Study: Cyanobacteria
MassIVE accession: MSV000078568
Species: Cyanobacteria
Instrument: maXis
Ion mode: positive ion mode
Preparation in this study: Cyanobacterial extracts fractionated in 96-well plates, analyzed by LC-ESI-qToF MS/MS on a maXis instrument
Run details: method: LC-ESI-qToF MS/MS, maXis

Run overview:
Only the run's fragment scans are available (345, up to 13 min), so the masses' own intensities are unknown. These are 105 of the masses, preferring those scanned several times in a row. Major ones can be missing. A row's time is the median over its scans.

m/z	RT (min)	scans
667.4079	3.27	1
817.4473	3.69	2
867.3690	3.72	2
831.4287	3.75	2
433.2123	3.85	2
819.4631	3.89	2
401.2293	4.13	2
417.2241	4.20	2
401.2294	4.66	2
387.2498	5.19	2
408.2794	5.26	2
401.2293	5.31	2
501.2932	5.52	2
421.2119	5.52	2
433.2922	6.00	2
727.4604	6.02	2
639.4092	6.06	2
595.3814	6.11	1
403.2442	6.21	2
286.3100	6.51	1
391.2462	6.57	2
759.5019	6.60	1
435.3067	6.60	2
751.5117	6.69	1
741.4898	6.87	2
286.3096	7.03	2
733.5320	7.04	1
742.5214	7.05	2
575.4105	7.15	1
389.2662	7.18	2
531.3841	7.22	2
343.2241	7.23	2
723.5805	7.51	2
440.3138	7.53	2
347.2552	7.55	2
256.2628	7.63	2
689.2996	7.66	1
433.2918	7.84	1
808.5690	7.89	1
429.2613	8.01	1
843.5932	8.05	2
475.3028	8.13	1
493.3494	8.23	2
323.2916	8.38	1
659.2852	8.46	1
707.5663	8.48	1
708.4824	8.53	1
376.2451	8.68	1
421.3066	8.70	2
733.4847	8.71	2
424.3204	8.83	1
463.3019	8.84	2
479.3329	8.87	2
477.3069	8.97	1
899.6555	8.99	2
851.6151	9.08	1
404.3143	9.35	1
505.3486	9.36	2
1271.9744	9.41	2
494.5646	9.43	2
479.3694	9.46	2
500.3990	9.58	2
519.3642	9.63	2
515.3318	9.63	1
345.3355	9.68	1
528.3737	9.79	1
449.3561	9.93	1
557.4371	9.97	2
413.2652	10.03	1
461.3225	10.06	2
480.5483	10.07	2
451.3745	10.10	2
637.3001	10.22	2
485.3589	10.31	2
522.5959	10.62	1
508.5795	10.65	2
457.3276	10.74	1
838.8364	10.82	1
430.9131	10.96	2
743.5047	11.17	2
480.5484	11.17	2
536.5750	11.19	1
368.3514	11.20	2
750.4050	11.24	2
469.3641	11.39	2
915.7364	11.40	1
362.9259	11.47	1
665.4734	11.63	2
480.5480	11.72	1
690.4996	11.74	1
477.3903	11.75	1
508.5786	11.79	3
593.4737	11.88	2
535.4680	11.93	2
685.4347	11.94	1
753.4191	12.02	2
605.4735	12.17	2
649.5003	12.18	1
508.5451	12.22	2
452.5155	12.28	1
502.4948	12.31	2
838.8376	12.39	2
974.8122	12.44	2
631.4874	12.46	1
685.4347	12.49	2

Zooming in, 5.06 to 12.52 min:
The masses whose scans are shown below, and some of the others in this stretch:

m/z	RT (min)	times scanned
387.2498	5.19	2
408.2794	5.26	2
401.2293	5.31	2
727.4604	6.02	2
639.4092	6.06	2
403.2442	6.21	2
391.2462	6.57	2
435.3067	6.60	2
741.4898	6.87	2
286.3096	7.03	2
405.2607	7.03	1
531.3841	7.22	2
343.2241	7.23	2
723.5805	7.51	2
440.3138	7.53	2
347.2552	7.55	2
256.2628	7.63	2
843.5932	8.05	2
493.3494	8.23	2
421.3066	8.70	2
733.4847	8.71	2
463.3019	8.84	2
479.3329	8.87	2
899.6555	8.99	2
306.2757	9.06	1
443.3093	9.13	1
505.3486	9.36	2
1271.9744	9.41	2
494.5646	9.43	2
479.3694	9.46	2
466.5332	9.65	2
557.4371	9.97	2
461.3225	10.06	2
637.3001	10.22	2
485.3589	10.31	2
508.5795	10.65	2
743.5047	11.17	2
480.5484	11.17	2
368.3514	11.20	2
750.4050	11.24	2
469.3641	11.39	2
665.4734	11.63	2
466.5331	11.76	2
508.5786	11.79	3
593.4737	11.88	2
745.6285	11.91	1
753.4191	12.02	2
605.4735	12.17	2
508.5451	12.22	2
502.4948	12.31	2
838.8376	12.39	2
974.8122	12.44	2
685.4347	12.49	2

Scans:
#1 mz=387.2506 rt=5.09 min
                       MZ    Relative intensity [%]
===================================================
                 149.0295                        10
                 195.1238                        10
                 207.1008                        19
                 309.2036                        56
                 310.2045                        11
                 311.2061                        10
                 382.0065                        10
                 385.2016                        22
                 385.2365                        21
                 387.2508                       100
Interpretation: Ion formula C22H36NaO4+; adduct and structure open. A better scan would help confirm this.

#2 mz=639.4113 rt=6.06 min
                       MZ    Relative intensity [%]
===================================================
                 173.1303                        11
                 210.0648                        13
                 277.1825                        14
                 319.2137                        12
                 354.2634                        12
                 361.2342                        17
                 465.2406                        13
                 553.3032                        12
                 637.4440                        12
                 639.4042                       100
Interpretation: [M+Na]+ of C33H60O10; probably Nonoxynol-9, CCCCCCCCCc1ccc(OCCOCCOCCOCCOCCOCCOCCOCCOCCO)cc1 or a near isomer. This ion alone may not settle the call.
Peaks: 277.1825 C17H25O3+ | 319.2137 C16H31O6+ | 361.2342 C20H34NaO4+ | 465.2406 C23H38NaO8+ | 553.3032 C27H46NaO10+ (loss of C6H14) | 639.4042 precursor

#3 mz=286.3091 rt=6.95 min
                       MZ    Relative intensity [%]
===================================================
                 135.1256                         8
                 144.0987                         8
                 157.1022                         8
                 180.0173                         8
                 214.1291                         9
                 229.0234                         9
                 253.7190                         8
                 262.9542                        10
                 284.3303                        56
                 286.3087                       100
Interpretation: Best ion formula, uncertain: C18H40NO+. A better scan would help confirm this.

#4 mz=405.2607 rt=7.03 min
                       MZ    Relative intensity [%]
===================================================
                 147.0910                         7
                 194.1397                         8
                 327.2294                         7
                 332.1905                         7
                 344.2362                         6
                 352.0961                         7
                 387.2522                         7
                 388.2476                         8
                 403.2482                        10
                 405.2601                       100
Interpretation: Best ion formula, uncertain: C22H38NaO5+.

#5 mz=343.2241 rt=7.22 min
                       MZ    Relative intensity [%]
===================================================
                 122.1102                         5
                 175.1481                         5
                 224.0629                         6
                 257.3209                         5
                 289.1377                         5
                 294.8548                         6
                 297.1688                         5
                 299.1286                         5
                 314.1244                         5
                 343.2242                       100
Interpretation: Best ion formula, uncertain: C22H31O3+. A better scan would help confirm this.

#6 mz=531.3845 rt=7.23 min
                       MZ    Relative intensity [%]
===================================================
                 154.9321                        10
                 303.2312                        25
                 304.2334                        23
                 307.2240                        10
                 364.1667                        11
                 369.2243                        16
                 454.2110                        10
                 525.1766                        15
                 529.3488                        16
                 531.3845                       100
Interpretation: Best ion formula, uncertain: C27H56NaO8+. This ion alone may not settle the call. Some main peaks are unassigned, so the spectrum may be mixed.

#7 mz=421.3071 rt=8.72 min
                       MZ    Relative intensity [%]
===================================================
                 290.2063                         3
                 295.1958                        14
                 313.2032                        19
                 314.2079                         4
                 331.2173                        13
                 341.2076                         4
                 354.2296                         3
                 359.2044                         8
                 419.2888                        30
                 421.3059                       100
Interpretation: Best ion formula, uncertain: C27H42NaO2+. This ion alone may not settle the call.

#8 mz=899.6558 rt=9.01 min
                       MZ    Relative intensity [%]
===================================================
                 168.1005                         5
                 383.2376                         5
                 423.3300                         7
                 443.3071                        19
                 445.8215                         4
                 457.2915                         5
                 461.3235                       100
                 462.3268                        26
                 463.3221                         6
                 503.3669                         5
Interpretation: Best ion formula, uncertain: C52H92NaO10+.

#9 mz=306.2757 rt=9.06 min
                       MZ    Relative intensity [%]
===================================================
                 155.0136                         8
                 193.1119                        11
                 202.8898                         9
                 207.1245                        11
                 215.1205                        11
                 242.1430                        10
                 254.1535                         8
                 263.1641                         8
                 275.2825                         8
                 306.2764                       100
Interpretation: Best ion formula, uncertain: C18H37NNaO+. This ion alone may not settle the call.

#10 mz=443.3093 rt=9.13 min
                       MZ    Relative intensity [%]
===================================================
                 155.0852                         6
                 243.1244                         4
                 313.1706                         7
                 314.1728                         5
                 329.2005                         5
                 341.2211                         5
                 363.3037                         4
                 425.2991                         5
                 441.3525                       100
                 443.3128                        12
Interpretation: Best ion formula, uncertain: C26H44NaO4+. This ion alone may not settle the call. Some main peaks are unassigned, so the spectrum may be mixed.

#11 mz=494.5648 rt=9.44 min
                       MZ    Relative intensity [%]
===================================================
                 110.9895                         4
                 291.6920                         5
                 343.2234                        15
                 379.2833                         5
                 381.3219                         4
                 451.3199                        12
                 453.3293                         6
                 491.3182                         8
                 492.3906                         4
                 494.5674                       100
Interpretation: Best ion formula, uncertain: C34H72N+. A better scan would help confirm this.

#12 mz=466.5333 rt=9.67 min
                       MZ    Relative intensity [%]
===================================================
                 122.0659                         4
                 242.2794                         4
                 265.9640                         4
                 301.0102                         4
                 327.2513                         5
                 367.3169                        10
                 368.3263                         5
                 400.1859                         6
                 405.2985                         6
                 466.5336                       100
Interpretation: Best ion formula, uncertain: C32H68N+. A better scan would help confirm this.

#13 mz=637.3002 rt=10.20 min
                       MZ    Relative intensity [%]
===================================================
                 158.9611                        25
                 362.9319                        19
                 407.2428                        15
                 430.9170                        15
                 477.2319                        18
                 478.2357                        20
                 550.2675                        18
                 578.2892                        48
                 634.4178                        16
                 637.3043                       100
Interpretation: Best ion formula, uncertain: C34H46NaO10+. A better scan would help confirm this.

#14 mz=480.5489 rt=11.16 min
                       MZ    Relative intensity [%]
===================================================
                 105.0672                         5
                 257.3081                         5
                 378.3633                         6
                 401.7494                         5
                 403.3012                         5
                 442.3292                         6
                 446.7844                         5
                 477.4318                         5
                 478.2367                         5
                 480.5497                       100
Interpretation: Best ion formula, uncertain: C33H70N+. A better scan would help confirm this.

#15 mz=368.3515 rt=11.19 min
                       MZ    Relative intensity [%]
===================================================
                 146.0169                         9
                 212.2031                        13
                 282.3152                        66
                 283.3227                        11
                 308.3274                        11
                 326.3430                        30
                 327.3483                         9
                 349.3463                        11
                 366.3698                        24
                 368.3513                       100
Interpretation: Best ion formula, uncertain: C23H46NO2+.
Peaks: 212.2031 C13H26NO+ | 282.3152 C19H40N+ (loss of C4H6O2) | 308.3274 C21H42N+ (loss of C2H4O2) | 326.3430 C21H44NO+ (loss of C2H2O) | 368.3513 precursor

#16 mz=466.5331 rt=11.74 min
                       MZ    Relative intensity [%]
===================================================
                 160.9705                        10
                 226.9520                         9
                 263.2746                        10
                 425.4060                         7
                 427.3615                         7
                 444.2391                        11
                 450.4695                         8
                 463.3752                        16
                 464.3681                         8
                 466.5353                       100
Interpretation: Best ion formula, uncertain: C32H68N+. A better scan would help confirm this.

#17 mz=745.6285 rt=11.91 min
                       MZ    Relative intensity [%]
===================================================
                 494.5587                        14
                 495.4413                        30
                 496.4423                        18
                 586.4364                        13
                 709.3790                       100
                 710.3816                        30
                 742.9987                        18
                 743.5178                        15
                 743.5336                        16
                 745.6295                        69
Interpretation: Best ion formula, uncertain: C47H85O6+. A better scan would help confirm this. Some main peaks are unassigned, so the spectrum may be mixed.

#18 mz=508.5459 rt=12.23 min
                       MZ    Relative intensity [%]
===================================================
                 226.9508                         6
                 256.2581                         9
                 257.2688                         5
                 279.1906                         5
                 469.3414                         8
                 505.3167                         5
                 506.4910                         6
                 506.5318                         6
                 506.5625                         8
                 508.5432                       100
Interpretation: Best ion formula, uncertain: C34H70NO+. A better scan would help confirm this.

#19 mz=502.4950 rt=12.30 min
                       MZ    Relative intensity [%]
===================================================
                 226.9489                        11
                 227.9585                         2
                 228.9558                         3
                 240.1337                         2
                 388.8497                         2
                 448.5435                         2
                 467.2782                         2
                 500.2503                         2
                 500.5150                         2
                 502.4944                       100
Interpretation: Best ion formula, uncertain: C32H65NNaO+. This ion alone may not settle the call.

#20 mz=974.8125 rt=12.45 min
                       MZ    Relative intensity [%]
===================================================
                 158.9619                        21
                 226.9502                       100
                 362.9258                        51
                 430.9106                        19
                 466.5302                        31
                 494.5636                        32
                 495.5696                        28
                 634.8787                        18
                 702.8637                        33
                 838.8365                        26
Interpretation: Best ion formula, uncertain: C63H108NO6+. A better scan would help confirm this. Some main peaks are unassigned, so the spectrum may be mixed.

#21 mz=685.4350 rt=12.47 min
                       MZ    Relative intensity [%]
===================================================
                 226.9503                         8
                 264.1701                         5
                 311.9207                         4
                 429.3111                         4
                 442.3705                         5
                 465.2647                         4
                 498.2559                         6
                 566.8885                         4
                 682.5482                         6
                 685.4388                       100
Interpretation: Best ion formula, uncertain: C42H63NaO4P+. This ion alone may not settle the call.

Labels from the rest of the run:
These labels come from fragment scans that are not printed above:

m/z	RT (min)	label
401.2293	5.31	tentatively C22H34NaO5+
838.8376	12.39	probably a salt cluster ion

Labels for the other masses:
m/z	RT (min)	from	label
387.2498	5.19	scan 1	probably C22H36NaO4+
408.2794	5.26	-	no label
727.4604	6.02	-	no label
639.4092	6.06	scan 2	likely Nonoxynol-9 or an isomer, C33H60O10 [M+Na]+, usually a lab contaminant
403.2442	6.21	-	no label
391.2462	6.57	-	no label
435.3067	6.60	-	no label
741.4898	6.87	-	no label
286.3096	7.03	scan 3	tentatively C18H40NO+
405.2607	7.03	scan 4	tentatively C22H38NaO5+
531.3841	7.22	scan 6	tentatively C27H56NaO8+ (the spectrum may be mixed)
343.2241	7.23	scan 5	tentatively C22H31O3+
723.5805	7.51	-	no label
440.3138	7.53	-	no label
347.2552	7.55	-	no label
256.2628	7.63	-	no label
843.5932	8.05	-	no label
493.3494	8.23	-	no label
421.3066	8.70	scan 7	tentatively C27H42NaO2+
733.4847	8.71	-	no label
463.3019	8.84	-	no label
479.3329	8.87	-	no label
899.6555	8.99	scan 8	tentatively C52H92NaO10+
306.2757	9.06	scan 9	tentatively C18H37NNaO+
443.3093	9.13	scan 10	tentatively C26H44NaO4+ (the spectrum may be mixed)
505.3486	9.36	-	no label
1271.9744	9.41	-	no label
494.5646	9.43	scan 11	tentatively C34H72N+
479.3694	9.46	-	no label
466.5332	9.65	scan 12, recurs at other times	tentatively C32H68N+ (perhaps background, or a peak's tail)
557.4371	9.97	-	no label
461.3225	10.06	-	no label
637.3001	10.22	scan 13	tentatively C34H46NaO10+
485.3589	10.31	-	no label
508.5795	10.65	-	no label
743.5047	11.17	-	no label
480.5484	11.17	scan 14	tentatively C33H70N+
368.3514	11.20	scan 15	tentatively C23H46NO2+
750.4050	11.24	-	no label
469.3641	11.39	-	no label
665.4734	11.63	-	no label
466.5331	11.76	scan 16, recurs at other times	tentatively C32H68N+ (perhaps background, or a peak's tail)
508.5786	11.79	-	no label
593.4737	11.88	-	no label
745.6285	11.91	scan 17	tentatively C47H85O6+ (the spectrum may be mixed)
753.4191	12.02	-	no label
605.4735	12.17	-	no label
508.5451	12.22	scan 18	tentatively C34H70NO+
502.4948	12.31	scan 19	tentatively C32H65NNaO+
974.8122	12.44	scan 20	tentatively C63H108NO6+ (the spectrum may be mixed)
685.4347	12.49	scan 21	tentatively C42H63NaO4P+